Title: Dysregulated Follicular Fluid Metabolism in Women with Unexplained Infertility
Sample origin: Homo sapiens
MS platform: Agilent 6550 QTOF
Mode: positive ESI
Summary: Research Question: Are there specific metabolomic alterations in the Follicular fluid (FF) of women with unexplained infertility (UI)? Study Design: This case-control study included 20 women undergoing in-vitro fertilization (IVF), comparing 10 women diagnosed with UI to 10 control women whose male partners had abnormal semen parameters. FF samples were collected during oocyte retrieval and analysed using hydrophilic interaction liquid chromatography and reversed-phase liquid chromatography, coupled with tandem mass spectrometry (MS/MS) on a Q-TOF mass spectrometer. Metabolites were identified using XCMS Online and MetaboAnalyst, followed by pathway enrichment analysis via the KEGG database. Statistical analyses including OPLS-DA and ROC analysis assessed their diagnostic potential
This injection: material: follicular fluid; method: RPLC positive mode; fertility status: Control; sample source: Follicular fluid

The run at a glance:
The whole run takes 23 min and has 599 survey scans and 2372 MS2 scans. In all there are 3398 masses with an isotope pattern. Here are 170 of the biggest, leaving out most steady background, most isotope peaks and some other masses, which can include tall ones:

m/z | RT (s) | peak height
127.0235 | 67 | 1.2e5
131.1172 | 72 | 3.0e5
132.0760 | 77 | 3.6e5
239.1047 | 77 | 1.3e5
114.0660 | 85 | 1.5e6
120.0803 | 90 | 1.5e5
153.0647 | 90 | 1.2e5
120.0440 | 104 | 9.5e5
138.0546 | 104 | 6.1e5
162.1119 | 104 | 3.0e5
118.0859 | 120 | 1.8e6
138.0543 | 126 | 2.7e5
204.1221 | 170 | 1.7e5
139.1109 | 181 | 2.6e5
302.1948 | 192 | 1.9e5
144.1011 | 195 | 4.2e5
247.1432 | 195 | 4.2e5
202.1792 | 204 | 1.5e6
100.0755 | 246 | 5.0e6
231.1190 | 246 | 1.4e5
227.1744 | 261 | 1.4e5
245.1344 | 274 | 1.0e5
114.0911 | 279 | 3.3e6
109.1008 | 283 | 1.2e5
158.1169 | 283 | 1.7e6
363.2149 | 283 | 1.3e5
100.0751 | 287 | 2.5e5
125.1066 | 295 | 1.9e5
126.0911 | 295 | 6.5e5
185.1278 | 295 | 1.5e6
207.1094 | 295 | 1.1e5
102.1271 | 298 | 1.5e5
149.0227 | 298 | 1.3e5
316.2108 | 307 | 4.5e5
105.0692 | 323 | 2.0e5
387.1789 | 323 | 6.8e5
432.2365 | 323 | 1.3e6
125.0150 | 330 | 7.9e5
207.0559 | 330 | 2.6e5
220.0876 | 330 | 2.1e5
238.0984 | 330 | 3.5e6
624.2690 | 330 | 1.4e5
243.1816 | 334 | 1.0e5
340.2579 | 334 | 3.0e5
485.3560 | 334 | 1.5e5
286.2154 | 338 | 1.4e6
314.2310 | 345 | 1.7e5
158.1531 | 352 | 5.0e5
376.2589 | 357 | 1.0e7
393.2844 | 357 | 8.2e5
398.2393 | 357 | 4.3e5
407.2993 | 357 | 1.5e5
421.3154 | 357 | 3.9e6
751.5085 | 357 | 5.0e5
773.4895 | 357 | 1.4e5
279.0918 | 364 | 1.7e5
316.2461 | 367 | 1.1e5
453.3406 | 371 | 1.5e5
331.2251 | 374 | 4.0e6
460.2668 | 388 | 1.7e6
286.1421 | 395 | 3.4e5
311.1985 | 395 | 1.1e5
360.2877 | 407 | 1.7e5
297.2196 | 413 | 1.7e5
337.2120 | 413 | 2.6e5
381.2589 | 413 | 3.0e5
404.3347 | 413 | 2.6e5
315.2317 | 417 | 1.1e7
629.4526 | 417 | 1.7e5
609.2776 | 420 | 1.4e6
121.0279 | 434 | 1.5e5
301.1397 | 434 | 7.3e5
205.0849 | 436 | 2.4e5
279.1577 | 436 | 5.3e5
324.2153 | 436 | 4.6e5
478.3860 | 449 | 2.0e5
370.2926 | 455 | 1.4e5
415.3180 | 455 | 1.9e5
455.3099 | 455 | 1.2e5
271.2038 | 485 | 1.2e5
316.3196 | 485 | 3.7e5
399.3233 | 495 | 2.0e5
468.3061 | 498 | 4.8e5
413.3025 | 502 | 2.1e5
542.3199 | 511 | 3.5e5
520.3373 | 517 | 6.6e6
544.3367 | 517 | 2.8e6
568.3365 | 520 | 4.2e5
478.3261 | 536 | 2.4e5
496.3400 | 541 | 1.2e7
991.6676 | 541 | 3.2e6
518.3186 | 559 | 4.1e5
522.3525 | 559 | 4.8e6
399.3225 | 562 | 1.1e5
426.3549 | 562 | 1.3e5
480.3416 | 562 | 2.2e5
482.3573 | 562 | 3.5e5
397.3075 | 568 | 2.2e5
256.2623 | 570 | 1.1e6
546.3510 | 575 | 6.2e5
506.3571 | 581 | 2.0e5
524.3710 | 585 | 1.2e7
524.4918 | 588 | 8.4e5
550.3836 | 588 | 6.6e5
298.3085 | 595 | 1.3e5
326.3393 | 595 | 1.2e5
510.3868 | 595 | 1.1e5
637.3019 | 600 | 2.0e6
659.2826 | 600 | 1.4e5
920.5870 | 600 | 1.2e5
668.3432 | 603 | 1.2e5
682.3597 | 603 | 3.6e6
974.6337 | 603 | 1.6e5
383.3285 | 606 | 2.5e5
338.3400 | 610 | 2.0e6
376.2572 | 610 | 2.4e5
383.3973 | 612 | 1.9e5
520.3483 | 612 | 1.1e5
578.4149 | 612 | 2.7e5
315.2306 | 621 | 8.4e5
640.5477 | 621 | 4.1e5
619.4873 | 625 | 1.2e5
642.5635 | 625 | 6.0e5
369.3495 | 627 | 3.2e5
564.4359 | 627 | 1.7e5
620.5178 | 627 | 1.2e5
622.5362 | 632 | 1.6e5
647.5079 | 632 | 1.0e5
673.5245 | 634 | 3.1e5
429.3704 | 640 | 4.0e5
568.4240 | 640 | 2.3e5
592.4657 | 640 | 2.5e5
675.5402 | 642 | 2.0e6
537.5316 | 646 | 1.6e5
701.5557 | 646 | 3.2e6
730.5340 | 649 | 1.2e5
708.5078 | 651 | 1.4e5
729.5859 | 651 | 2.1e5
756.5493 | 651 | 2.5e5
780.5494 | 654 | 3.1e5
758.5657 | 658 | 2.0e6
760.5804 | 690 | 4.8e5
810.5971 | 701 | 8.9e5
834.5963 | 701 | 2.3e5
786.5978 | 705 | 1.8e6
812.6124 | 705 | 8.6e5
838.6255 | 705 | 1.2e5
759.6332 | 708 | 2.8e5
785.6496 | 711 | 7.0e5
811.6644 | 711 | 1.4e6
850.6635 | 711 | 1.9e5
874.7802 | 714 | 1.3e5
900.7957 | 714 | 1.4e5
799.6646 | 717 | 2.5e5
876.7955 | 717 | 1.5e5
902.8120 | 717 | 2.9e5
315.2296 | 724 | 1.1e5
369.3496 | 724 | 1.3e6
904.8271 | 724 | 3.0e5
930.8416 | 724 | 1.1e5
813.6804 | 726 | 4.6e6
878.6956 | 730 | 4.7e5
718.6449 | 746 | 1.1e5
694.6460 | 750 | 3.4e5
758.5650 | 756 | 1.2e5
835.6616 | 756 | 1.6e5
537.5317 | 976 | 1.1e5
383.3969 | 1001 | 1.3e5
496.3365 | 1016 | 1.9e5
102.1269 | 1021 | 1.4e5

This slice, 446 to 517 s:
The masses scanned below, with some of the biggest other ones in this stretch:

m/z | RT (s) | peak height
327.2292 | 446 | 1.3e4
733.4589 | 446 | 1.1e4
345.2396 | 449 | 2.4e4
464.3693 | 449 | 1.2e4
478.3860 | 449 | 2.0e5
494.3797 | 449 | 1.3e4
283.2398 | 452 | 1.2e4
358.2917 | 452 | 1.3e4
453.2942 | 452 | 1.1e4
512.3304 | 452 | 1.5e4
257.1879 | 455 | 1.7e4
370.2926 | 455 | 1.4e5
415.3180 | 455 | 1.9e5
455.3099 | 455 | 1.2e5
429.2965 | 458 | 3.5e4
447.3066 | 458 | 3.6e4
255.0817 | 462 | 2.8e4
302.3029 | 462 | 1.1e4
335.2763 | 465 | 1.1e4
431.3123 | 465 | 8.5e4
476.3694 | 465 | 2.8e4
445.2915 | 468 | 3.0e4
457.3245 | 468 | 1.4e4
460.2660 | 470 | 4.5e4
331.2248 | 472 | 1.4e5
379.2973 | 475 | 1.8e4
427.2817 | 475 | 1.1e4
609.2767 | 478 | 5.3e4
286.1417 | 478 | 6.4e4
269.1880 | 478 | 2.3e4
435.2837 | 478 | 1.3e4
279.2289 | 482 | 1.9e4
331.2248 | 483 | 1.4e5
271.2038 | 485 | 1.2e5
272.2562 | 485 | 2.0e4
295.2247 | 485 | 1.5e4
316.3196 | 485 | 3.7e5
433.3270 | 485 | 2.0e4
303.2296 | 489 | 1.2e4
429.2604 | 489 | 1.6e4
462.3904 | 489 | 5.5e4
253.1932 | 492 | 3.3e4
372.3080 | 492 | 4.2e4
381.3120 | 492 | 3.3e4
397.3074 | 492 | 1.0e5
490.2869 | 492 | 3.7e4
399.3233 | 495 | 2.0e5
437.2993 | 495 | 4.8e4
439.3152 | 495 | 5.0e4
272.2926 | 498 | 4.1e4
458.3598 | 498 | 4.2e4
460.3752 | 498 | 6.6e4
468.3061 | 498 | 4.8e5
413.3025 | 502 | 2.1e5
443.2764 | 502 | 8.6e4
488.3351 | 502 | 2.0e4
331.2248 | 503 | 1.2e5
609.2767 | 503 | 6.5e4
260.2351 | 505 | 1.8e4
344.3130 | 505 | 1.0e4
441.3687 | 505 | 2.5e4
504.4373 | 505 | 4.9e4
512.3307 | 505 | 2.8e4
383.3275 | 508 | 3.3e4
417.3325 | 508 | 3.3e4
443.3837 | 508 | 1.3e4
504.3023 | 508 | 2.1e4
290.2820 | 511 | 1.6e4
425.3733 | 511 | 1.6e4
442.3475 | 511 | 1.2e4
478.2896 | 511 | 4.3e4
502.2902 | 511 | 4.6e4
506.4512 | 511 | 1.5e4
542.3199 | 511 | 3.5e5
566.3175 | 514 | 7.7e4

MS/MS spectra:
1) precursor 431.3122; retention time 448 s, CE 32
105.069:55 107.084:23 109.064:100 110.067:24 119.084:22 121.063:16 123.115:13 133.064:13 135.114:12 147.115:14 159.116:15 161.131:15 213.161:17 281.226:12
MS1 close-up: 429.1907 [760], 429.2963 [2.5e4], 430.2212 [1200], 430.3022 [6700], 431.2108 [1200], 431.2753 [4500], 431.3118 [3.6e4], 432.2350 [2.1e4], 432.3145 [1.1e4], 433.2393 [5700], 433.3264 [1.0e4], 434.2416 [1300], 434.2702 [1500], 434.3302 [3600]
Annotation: Best ion formula, uncertain: C27H43O4+.
Assigned peaks:
  105.069 = C8H9+
  107.084 = C8H11+
  109.064 = C7H9O+
  119.084 = C9H11+
  121.063 = C8H9O+
  123.115 = C9H15+
  133.064 = C9H9O+
  147.115 = C11H15+
  159.116 = C12H15+
  161.131 = C12H17+
  213.161 = C16H21+

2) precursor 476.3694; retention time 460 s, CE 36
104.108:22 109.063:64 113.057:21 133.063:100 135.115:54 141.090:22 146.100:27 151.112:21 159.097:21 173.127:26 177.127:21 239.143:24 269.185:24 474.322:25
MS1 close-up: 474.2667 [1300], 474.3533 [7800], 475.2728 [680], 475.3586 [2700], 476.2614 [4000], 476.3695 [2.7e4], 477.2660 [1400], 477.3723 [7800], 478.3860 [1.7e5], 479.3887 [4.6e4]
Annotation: No formula scored well. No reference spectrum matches.

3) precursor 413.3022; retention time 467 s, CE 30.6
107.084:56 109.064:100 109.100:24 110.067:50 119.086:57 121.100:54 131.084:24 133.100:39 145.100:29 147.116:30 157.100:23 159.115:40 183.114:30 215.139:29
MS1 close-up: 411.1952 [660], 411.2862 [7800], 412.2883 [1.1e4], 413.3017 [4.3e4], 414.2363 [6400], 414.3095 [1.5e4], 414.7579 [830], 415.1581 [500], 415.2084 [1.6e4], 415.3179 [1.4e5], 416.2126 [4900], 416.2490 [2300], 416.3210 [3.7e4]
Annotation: Best ion formula, uncertain: C27H41O3+.
Assigned peaks:
  107.084 = C8H11+
  109.064 = C7H9O+
  109.100 = C8H13+
  119.086 = C9H11+
  121.100 = C9H13+
  131.084 = C10H11+
  133.100 = C10H13+
  145.100 = C11H13+
  147.116 = C11H15+
  157.100 = C12H13+
  159.115 = C12H15+
Structure candidates for C27H40O3 [M+H]+, most likely first:
  Calcipotriol, C=C1C(=CC=C2CCCC3(C)C2CCC3C(C)C=CC(O)C2CC2)CC(O)CC1O 10%
  not listed 90%

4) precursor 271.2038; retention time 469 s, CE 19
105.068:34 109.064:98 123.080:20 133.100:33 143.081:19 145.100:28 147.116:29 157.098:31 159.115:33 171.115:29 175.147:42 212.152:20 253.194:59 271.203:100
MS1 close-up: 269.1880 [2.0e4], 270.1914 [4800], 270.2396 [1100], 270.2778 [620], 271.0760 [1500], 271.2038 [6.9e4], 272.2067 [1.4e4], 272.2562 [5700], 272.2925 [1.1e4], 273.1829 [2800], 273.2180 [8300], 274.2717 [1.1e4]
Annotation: The ion is C19H27O+.
Assigned peaks:
  105.068 = C8H9+
  109.064 = C7H9O+
  123.080 = C8H11O+
  133.100 = C10H13+
  145.100 = C11H13+
  147.116 = C11H15+
  159.115 = C12H15+
  175.147 = C13H19+ (C6H8O lost)
  253.194 = C19H25+ (H2O lost)
  271.203 = C19H27O+ precursor

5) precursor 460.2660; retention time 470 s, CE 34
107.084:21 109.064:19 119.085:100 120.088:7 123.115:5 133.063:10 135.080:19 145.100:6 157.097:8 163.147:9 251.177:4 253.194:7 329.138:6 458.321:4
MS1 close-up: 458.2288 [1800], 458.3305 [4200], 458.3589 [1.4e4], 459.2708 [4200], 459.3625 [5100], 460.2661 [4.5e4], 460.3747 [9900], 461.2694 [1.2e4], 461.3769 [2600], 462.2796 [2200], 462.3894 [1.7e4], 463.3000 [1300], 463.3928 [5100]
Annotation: Best ion formula, uncertain: C26H38NO6+. A better scan would help confirm this.
Assigned peaks:
  107.084 = C8H11+
  109.064 = C7H9O+
  119.085 = C9H11+
  133.063 = C9H9O+
  135.080 = C9H11O+
  145.100 = C11H13+
  163.147 = C12H19+
  251.177 = C19H23+
  253.194 = C19H25+
  329.138 = C19H21O5+

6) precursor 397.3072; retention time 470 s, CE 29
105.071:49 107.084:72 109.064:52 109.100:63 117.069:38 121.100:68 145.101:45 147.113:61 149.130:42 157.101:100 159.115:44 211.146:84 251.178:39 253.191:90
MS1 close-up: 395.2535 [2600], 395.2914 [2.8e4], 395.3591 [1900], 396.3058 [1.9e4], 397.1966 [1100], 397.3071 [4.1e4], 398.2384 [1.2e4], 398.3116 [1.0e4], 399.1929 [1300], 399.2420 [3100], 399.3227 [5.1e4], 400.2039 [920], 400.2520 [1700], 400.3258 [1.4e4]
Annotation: The ion is C27H41O2+.
Assigned peaks:
  107.084 = C8H11+
  109.064 = C7H9O+
  109.100 = C8H13+
  117.069 = C9H9+
  121.100 = C9H13+
  145.101 = C11H13+
  157.101 = C12H13+
  159.115 = C12H15+
  211.146 = C16H19+
  251.178 = C19H23+
Structure candidates, most likely first:
  diosgenin, CC1CCC2(OC1)OC1CC3C4CC=C5CC(O)CCC5(C)C4CCC3(C)C1C2C as [M+H-H2O]+ 16%
  C=C1CCC(O)CC1=CC=C1CCCC2(C)C(C(C)CC=CC(C)(C)O)=CCC12 as [M+H]+ 4%
  CC(=O)C(C)C=CC(C)C1CCC2C3=CC=C4CC(O)CCC4(C)C3CCC21C as [M+H]+ 3%
  not listed 77%

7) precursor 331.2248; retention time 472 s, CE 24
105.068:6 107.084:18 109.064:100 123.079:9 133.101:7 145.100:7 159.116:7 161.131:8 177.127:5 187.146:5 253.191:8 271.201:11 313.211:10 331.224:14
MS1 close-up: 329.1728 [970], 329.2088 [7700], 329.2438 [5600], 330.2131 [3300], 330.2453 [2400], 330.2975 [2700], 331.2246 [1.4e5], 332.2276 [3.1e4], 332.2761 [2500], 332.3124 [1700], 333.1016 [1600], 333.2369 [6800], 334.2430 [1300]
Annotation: [M+H]+ of C21H30O3; best candidate, uncertain: hydroxyprogesterone, CC(=O)C1(O)CCC2C3CCC4=CC(=O)CCC4(C)C3CCC21C. Class: Steroids and steroid derivatives.
Assigned peaks:
  105.068 = C8H9+
  107.084 = C8H11+
  109.064 = C7H9O+
  123.079 = C8H11O+
  133.101 = C10H13+
  145.100 = C11H13+
  159.116 = C12H15+
  161.131 = C12H17+
  177.127 = C12H17O+
  187.146 = C14H19+
  331.224 = C21H31O3+ precursor
Structure candidates for C21H30O3 [M+H]+, most likely first:
  hydroxyprogesterone, CC(=O)C1(O)CCC2C3CCC4=CC(=O)CCC4(C)C3CCC21C 55%
  16alpha-hydroxyprogesterone, CC(=O)C1C(O)CC2C3CCC4=CC(=O)CCC4(C)C3CCC21C 11%
  CC(=O)C1CCC2(O)C3CCC4=CC(=O)CCC4(C)C3CCC12C 5%
  CC(=O)C1(O)CC(C)C2C3CCC4=CC(=O)CCC4C3CCC21C 5%
  15beta-Hydroxyprogesterone, CC(=O)C1CC(O)C2C3CCC4=CC(=O)CCC4(C)C3CCC12C 3%
  not listed 21%

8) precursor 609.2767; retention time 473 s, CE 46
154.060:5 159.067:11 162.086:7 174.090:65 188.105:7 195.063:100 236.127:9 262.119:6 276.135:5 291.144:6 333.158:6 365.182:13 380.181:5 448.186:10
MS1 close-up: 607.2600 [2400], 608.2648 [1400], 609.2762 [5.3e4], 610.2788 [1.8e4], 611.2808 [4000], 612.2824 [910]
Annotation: C33H40N2O9, [M+H]+: Reserpine or an isomer (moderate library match). COC(=O)C1C2CC3c4[nH]c5cc(OC)ccc5c4CCN3CC2CC(OC(=O)c2cc(OC)c(OC)c(OC)c2)C1OC. Belongs to Alkaloids and derivatives > Yohimbine alkaloids.
Assigned peaks:
  159.067 = C10H9NO+•
  174.090 = C11H12NO+
  188.105 = C12H14NO+
  195.063 = C10H11O4+
  236.127 = C13H18NO3+
  276.135 = C19H18NO+
  333.158 = C21H21N2O2+

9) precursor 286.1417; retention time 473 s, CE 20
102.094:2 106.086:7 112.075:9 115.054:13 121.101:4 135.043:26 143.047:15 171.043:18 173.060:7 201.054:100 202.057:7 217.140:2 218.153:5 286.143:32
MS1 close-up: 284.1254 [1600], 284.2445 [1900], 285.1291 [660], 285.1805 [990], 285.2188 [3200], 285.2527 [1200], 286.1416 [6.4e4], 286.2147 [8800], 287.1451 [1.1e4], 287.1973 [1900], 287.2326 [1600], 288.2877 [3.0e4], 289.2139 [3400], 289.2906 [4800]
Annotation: [M+H]+ of C17H19NO3. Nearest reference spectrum Piperine, O=C(C=CC=Cc1ccc2c(c1)OCO2)N1CCCCC1; the fit is partial, so an isomer is as likely. Class: Alkaloids and derivatives.
Assigned peaks:
  112.075 = C6H10NO+
  115.054 = C9H7+
  135.043 = C8H7O2+
  143.047 = C10H7O+
  171.043 = C11H7O2+
  201.054 = C12H9O3+ (C5H11N lost)
  286.143 = C17H20NO3+ precursor

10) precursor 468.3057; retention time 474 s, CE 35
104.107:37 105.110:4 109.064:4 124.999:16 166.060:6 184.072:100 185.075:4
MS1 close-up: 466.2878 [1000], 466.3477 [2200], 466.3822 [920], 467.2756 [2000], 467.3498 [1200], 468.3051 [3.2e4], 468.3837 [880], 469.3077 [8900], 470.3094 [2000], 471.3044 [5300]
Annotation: Level 3: LPC 14:0 | C22H46NO7P | [M+H]+.
Assigned peaks:
  104.107 = C5H14NO+
  124.999 = C2H6O4P+
  184.072 = C5H15NO4P+

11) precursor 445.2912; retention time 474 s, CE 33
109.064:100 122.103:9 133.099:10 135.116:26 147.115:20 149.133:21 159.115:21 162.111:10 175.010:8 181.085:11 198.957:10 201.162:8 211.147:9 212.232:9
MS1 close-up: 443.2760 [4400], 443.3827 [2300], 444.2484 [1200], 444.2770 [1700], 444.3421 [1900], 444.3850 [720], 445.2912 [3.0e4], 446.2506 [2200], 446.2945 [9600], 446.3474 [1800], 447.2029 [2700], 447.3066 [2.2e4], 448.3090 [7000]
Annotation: Best ion formula, uncertain: C27H41O5+.
Assigned peaks:
  109.064 = C7H9O+
  135.116 = C10H15+
  147.115 = C11H15+
  159.115 = C12H15+
  181.085 = C10H13O3+
  201.162 = C15H21+
  211.147 = C16H19+

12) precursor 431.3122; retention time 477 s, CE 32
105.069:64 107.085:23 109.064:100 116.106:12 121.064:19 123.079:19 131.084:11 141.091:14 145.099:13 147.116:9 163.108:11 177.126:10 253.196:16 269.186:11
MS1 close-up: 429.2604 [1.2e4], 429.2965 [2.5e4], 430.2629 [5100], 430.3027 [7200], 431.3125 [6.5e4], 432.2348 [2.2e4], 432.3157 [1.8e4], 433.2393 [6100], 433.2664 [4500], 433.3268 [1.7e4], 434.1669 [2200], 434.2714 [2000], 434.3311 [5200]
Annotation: Likely formula C27H42O4 ([M+H]+, ion C27H43O4+). Class: Steroids and steroid derivatives.
Assigned peaks:
  105.069 = C8H9+
  107.085 = C8H11+
  109.064 = C7H9O+
  121.064 = C8H9O+
  123.079 = C8H11O+
  131.084 = C10H11+
  147.116 = C11H15+
  177.126 = C12H17O+

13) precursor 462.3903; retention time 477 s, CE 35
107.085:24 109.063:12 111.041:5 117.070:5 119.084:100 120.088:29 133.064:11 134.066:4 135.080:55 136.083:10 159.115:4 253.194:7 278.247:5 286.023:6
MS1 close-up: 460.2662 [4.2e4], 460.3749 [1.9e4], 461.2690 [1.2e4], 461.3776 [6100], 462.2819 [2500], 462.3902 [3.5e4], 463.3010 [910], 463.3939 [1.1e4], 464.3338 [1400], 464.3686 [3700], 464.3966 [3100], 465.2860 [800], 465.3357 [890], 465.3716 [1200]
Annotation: Tentative formulas, best first: C29H52NO3+ 0.78. The first would be C29H51NO3 as [M+H]+. Under C29H52NO3+: fragments: 278.247 C18H32NO+, 253.194 C19H25+, 135.080 C9H11O+, 133.064 C9H9O+, 119.084 C9H11+, 117.070 C9H9+, 109.063 C7H9O+, 107.085 C8H11+. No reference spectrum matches.

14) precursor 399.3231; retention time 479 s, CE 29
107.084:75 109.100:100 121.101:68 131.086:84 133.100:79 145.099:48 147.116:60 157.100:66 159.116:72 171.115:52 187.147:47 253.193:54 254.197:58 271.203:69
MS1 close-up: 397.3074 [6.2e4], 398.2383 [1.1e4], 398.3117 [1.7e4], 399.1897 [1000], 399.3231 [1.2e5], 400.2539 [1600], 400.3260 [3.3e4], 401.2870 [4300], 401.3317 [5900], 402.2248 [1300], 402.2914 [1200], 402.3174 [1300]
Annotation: The ion is C27H43O2+.
Assigned peaks:
  107.084 = C8H11+
  109.100 = C8H13+
  121.101 = C9H13+
  133.100 = C10H13+
  145.099 = C11H13+
  147.116 = C11H15+
  157.100 = C12H13+
  159.116 = C12H15+
  171.115 = C13H15+
  187.147 = C14H19+
  253.193 = C19H25+
  271.203 = C19H27O+

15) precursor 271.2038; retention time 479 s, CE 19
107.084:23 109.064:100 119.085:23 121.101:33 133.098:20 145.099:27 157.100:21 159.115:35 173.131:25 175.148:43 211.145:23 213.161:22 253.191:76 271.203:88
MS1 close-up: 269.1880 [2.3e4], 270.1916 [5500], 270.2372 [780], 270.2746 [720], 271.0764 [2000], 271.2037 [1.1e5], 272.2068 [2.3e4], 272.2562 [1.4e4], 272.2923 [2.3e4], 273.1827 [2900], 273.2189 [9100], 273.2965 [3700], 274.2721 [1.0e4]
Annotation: The ion is C19H27O+.
Assigned peaks:
  109.064 = C7H9O+
  119.085 = C9H11+
  121.101 = C9H13+
  145.099 = C11H13+
  157.100 = C12H13+
  159.115 = C12H15+
  173.131 = C13H17+ (C6H10O lost)
  175.148 = C13H19+ (C6H8O lost)
  271.203 = C19H27O+ precursor
Structure candidates for C19H26O [M+H]+, most likely first:
  Androstadienoned, CC12C=CCC1C1CCC3=CC(=O)CCC3(C)C1CC2 8%
  CC12CCC(=O)C=C1CCC1C2CCC23CC2CCC13 5%
  CC1CC=C2C1CCC1C2CCC2=CC(=O)CCC21C 5%
  not listed 82%

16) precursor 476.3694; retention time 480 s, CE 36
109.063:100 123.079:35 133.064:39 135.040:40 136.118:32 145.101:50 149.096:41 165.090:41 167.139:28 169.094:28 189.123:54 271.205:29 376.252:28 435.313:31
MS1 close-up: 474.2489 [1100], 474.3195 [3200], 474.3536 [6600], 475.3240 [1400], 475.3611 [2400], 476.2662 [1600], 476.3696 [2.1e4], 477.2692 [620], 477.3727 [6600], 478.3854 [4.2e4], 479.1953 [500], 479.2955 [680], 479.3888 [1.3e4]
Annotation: Best ion formula, uncertain: C29H50NO4+. Much of the strong signal is not assigned to this ion.

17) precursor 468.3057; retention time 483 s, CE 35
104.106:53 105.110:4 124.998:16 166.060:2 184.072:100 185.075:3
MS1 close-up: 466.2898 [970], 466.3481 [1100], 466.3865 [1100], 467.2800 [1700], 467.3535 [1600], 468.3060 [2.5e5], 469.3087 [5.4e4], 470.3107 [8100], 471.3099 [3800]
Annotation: LPC 14:0, C22H46NO7P, [M+H]+; lysophosphatidylcholine by its class-specific fragments.
Assigned peaks:
  104.106 = C5H14NO+
  124.998 = C2H6O4P+
  184.072 = C5H15NO4P+

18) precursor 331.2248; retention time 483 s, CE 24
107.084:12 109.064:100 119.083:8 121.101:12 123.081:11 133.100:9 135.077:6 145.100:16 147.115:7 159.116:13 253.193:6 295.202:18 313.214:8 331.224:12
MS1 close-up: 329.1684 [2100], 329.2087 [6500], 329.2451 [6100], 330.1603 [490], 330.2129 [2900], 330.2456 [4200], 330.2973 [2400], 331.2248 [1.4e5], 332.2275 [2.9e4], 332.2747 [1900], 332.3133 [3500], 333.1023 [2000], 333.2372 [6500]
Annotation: Tentative: hydroxyprogesterone (C21H30O3, [M+H]+), CC(=O)C1(O)CCC2C3CCC4=CC(=O)CCC4(C)C3CCC21C, or a close isomer. The isomer 17alpha-hydroxyprogesterone (CC(=O)C1(O)CCC2C3CC=C4CC(=O)CCC4(C)C3CCC21C) fits about as well. (Lipids and lipid-like molecules > Steroids and steroid derivatives).
Assigned peaks:
  107.084 = C8H11+
  109.064 = C7H9O+
  121.101 = C9H13+
  133.100 = C10H13+
  145.100 = C11H13+
  147.115 = C11H15+
  159.116 = C12H15+
  253.193 = C19H25+ (C2H6O3 lost)
  313.214 = C21H29O2+ (H2O lost)
  331.224 = C21H31O3+ precursor

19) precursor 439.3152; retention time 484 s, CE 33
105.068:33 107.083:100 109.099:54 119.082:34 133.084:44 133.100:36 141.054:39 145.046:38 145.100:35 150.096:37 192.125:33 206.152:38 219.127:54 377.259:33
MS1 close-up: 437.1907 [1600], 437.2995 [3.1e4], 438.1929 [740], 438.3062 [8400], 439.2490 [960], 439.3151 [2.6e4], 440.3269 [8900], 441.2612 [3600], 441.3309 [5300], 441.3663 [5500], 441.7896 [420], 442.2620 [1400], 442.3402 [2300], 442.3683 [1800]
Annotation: Best ion formula, uncertain: C27H44NaO3+.

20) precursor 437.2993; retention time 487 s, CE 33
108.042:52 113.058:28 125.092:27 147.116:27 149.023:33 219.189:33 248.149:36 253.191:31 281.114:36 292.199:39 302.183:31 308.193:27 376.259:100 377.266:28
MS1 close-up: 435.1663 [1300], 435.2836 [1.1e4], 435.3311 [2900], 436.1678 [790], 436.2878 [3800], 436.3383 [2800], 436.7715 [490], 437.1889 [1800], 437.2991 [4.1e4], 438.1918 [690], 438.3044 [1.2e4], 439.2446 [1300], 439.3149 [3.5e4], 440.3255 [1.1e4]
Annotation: The ion is C27H42NaO3+. Another ion of the same compound would help confirm this.

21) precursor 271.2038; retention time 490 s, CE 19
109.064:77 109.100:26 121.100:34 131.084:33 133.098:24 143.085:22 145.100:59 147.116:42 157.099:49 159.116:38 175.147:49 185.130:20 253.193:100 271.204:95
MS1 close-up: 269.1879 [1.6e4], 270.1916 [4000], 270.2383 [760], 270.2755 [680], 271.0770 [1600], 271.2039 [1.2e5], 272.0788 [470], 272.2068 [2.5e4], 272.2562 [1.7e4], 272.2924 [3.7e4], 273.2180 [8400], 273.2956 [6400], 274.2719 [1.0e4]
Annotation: The ion is C19H27O+. Class: Steroids and steroid derivatives.
Assigned peaks:
  109.064 = C7H9O+
  109.100 = C8H13+
  121.100 = C9H13+
  131.084 = C10H11+
  143.085 = C11H11+
  145.100 = C11H13+
  147.116 = C11H15+
  159.116 = C12H15+
  175.147 = C13H19+ (C6H8O lost)
  185.130 = C14H17+ (C5H10O lost)
  253.193 = C19H25+ (H2O lost)
  271.204 = C19H27O+ precursor

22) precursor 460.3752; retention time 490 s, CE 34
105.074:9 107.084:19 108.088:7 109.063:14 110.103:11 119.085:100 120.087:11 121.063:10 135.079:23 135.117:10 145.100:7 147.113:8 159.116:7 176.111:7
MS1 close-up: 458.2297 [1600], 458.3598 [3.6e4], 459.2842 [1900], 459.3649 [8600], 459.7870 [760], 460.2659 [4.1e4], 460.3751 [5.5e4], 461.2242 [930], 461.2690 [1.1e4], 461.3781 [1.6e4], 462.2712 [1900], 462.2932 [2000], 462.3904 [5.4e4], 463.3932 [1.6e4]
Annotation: Best ion formula, uncertain: C29H50NO3+.
Assigned peaks:
  107.084 = C8H11+
  109.063 = C7H9O+
  119.085 = C9H11+
  135.079 = C9H11O+
  135.117 = C10H15+
  145.100 = C11H13+
  159.116 = C12H15+

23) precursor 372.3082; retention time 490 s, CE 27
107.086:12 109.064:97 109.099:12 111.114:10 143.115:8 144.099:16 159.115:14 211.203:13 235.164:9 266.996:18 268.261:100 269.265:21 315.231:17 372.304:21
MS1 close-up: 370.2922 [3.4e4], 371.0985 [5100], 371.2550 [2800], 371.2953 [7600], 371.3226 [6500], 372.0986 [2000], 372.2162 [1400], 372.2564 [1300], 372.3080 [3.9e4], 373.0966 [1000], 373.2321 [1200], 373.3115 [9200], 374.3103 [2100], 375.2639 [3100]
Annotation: Best ion formula, uncertain: C21H42NO4+.
Assigned peaks:
  107.086 = C8H11+
  109.064 = C7H9O+
  159.115 = C12H15+
  211.203 = C14H27O+
  268.261 = C17H34NO+
  372.304 = C21H42NO4+ precursor

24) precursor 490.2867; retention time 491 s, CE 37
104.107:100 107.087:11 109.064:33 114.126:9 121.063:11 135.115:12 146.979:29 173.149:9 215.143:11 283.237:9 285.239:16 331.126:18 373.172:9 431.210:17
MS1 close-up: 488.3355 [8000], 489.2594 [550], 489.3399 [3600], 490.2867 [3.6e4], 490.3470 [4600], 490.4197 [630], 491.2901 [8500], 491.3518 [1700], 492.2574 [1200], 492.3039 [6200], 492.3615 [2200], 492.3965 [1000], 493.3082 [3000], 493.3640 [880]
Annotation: Likely the lipid LPC 14:0 (C22H46NO7P, [M+Na]+).
Assigned peaks:
  104.107 = C5H14NO+
  109.064 = C7H9O+
  135.115 = C10H15+
  331.126 = C13H25NaO6P+
  373.172 = C16H31NaO6P+

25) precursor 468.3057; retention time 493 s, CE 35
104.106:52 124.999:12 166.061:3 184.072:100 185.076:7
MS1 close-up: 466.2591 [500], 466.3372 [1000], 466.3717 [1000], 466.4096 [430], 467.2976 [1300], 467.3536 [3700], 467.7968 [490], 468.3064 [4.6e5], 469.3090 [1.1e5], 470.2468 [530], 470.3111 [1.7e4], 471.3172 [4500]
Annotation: LPC 14:0, C22H46NO7P, [M+H]+; lysophosphatidylcholine by its class-specific fragments.
Assigned peaks:
  104.106 = C5H14NO+
  124.999 = C2H6O4P+
  184.072 = C5H15NO4P+

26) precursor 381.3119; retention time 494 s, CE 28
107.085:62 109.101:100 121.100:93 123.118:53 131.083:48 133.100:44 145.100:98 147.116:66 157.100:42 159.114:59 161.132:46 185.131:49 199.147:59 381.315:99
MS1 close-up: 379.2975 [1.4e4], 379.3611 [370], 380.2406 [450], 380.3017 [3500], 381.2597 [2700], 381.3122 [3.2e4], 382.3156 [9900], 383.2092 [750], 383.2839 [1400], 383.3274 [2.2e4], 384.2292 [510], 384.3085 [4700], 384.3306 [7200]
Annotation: Best ion formula, uncertain: C27H41O+.
Assigned peaks:
  107.085 = C8H11+
  109.101 = C8H13+
  121.100 = C9H13+
  133.100 = C10H13+
  145.100 = C11H13+
  147.116 = C11H15+
  157.100 = C12H13+
  161.132 = C12H17+
  185.131 = C14H17+
  199.147 = C15H19+
  381.315 = C27H41O+ precursor

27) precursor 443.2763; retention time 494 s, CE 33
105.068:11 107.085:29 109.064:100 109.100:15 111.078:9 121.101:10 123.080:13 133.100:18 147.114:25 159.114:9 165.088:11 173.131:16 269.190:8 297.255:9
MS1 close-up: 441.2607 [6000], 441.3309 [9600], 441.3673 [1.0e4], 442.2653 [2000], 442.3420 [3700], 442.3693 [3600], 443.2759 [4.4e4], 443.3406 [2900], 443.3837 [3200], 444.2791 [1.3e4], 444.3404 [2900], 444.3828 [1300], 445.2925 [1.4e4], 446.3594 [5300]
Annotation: Best ion formula, uncertain: C27H39O5+.
Assigned peaks:
  105.068 = C8H9+
  107.085 = C8H11+
  109.064 = C7H9O+
  109.100 = C8H13+
  121.101 = C9H13+
  123.080 = C8H11O+
  133.100 = C10H13+
  173.131 = C13H17+
  297.255 = C22H33+

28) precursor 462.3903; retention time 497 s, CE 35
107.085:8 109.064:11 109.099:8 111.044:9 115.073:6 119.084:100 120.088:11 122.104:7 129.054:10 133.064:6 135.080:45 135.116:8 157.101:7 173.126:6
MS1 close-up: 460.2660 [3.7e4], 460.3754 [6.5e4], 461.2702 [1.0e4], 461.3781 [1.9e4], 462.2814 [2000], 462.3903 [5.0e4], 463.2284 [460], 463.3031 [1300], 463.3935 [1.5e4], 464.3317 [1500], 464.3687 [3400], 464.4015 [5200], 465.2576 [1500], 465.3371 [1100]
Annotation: Tentative formulas, best first: C29H52NO3+ 0.81. The first would be C29H51NO3 as [M+H]+. Under C29H52NO3+: assigned product ions: 157.101 C12H13+, 135.116 C10H15+, 135.080 C9H11O+, 133.064 C9H9O+, 129.054 C6H9O3+, 119.084 C9H11+, 111.044 C6H7O2+, 109.064 C7H9O+, 107.085 C8H11+. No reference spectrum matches.

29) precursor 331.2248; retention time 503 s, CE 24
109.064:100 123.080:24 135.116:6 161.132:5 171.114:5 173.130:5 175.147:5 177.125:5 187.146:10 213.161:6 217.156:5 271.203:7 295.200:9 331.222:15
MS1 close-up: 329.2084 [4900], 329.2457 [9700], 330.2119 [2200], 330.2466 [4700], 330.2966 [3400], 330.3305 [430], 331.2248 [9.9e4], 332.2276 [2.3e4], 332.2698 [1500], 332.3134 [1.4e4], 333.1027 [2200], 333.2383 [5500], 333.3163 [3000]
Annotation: The ion is C21H31O3+. Class: Steroids and steroid derivatives.
Assigned peaks:
  109.064 = C7H9O+
  123.080 = C8H11O+
  135.116 = C10H15+
  161.132 = C12H17+
  173.130 = C13H17+
  175.147 = C13H19+
  187.146 = C14H19+
  213.161 = C16H21+
  217.156 = C15H21O+
  271.203 = C19H27O+ (C2H4O2 lost)
  331.222 = C21H31O3+ precursor

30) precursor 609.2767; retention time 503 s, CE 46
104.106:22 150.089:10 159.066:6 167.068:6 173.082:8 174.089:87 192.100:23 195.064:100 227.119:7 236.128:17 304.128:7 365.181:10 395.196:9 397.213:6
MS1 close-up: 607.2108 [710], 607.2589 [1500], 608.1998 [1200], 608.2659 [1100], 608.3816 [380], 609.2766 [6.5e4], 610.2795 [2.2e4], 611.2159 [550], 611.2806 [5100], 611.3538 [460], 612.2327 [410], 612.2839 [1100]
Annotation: Level 3: C33H40N2O9 | [M+H]+ | Reserpine or isomer | COC(=O)C1C2CC3c4[nH]c5cc(OC)ccc5c4CCN3CC2CC(OC(=O)c2cc(OC)c(OC)c(OC)c2)C1OC. Class: Alkaloids and derivatives > Yohimbine alkaloids.
Assigned peaks:
  167.068 = C9H11O3+
  174.089 = C11H12NO+
  192.100 = C11H14NO2+
  195.064 = C10H11O4+
  236.128 = C16H16N2+•

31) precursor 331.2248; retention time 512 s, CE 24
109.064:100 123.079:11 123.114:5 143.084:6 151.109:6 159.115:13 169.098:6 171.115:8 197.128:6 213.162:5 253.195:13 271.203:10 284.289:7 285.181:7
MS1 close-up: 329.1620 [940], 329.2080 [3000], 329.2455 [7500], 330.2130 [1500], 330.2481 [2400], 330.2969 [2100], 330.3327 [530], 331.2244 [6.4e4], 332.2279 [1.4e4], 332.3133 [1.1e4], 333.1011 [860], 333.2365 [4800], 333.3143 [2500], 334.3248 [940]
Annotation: [M+H]+ of C21H30O3; best candidate, uncertain: hydroxyprogesterone, CC(=O)C1(O)CCC2C3CCC4=CC(=O)CCC4(C)C3CCC21C. Class: Steroids and steroid derivatives.
Assigned peaks:
  109.064 = C7H9O+
  123.079 = C8H11O+
  143.084 = C11H11+
  159.115 = C12H15+
  171.115 = C13H15+
  213.162 = C16H21+
  271.203 = C19H27O+ (C2H4O2 lost)
Structure candidates for C21H30O3 [M+H]+, most likely first:
  hydroxyprogesterone, CC(=O)C1(O)CCC2C3CCC4=CC(=O)CCC4(C)C3CCC21C 54%
  16alpha-hydroxyprogesterone, CC(=O)C1C(O)CC2C3CCC4=CC(=O)CCC4(C)C3CCC21C 11%
  CC(=O)C1CCC2(O)C3CCC4=CC(=O)CCC4(C)C3CCC12C 5%
  CC(=O)C1(O)CC(C)C2C3CCC4=CC(=O)CCC4C3CCC21C 5%
  15beta-Hydroxyprogesterone, CC(=O)C1CC(O)C2C3CCC4=CC(=O)CCC4(C)C3CCC12C 3%
  not listed 22%

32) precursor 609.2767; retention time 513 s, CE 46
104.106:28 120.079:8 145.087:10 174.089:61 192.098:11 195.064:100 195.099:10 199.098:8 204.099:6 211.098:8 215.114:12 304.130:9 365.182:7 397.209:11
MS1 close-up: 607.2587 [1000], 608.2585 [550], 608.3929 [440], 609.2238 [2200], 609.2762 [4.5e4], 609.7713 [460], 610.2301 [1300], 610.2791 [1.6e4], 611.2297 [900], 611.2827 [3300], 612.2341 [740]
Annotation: Likely Reserpine, COC(=O)C1C2CC3c4[nH]c5cc(OC)ccc5c4CCN3CC2CC(OC(=O)c2cc(OC)c(OC)c(OC)c2)C1OC (C33H40N2O9, [M+H]+).
Assigned peaks:
  104.106 = C5H14NO+
  120.079 = C8H10N+
  145.087 = C10H11N+•
  174.089 = C11H12NO+
  195.064 = C10H11O4+ (*C(=O)c1cc(OC)c(OC)c(OC)c1)
  195.099 = C11H15O3+
  304.130 = C20H18NO2+
  397.209 = C23H29N2O4+
Structure candidates for C33H40N2O9 [M+H]+, most likely first:
  Reserpine, COC(=O)C1C2CC3c4[nH]c5cc(OC)ccc5c4CCN3CC2CC(OC(=O)c2cc(OC)c(OC)c(OC)c2)C1OC 71%
  Methoserpidine, COC(=O)C1C2CC3c4[nH]c5ccc(OC)cc5c4CCN3CC2CC(OC(=O)c2cc(OC)c(OC)c(OC)c2)C1OC 22%
  not listed 7%

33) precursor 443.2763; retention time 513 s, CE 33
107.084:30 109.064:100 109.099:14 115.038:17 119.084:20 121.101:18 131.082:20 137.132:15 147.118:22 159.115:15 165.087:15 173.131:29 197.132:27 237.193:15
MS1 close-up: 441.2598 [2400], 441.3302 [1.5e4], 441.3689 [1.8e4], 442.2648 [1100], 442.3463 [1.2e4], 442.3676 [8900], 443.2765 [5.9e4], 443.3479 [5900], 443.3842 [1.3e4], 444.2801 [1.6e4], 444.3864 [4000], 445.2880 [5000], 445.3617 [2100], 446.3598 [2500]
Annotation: Best ion formula, uncertain: C27H39O5+.
Assigned peaks:
  107.084 = C8H11+
  109.064 = C7H9O+
  109.099 = C8H13+
  115.038 = C5H7O3+
  119.084 = C9H11+
  121.101 = C9H13+
  137.132 = C10H17+
  159.115 = C12H15+
  173.131 = C13H17+
  197.132 = C15H17+

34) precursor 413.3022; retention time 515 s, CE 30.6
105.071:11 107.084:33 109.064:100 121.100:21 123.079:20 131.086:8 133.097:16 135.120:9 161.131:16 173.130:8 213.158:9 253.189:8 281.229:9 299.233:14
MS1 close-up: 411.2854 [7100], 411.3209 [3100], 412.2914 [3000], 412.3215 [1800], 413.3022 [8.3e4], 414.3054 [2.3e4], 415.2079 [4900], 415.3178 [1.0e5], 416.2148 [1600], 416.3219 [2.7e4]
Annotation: Best ion formula, uncertain: C27H41O3+. A better scan would help confirm this.
Assigned peaks:
  107.084 = C8H11+
  109.064 = C7H9O+
  121.100 = C9H13+
  123.079 = C8H11O+
  161.131 = C12H17+

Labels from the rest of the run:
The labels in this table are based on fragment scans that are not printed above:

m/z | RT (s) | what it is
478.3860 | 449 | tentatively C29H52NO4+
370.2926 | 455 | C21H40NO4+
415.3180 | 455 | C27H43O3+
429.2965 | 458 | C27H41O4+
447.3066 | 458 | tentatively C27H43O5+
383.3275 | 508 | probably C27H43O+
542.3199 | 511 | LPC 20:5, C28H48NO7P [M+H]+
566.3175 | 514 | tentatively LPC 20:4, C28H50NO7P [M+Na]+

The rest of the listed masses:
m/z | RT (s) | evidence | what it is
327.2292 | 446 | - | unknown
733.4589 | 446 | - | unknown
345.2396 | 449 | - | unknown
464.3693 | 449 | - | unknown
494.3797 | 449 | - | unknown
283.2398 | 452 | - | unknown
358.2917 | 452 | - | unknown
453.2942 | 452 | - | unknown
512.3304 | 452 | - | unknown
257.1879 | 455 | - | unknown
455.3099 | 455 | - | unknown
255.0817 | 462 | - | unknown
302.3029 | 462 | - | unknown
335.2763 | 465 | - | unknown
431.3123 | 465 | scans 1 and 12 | probably C27H42O4 [M+H]+
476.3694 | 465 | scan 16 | tentatively C29H50NO4+ (the spectrum may be mixed)
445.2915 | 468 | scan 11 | tentatively C27H41O5+
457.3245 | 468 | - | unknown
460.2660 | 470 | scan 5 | tentatively C26H38NO6+
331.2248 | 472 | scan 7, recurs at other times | tentatively hydroxyprogesterone, C21H30O3 [M+H]+ (perhaps background, or a peak's tail)
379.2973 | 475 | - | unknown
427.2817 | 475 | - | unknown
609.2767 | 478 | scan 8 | tentatively Reserpine or an isomer, C33H40N2O9 [M+H]+, often an added standard
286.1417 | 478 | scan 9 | tentatively Piperine or an isomer, C17H19NO3 [M+H]+
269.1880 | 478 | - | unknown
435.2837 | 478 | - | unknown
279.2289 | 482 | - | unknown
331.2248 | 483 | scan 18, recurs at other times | tentatively hydroxyprogesterone or an isomer, C21H30O3 [M+H]+ (perhaps background, or a peak's tail)
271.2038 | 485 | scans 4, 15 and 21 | C19H27O+
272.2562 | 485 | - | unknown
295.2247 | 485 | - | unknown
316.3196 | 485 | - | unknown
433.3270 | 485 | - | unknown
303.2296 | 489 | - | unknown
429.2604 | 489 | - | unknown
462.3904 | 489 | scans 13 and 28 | unknown
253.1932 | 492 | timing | probably an in-source fragment of the molecule that gives 399.3233 (C27H43O2+)
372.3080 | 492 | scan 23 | tentatively C21H42NO4+
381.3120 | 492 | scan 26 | tentatively C27H41O+
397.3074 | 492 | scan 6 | C27H41O2+
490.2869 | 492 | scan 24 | likely LPC 14:0, C22H46NO7P [M+Na]+
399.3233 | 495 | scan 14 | C27H43O2+
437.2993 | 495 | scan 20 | probably C27H42NaO3+
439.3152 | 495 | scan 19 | tentatively C27H44NaO3+
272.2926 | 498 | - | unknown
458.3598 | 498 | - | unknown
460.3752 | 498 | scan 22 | tentatively C29H50NO3+
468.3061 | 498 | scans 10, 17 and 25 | LPC 14:0, C22H46NO7P [M+H]+
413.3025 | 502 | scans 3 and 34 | tentatively C27H41O3+
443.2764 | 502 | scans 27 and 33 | tentatively C27H39O5+
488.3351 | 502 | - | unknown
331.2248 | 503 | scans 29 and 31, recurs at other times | tentatively hydroxyprogesterone, C21H30O3 [M+H]+ (perhaps background, or a peak's tail)
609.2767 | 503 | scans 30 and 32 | likely Reserpine, C33H40N2O9 [M+H]+, often an added standard
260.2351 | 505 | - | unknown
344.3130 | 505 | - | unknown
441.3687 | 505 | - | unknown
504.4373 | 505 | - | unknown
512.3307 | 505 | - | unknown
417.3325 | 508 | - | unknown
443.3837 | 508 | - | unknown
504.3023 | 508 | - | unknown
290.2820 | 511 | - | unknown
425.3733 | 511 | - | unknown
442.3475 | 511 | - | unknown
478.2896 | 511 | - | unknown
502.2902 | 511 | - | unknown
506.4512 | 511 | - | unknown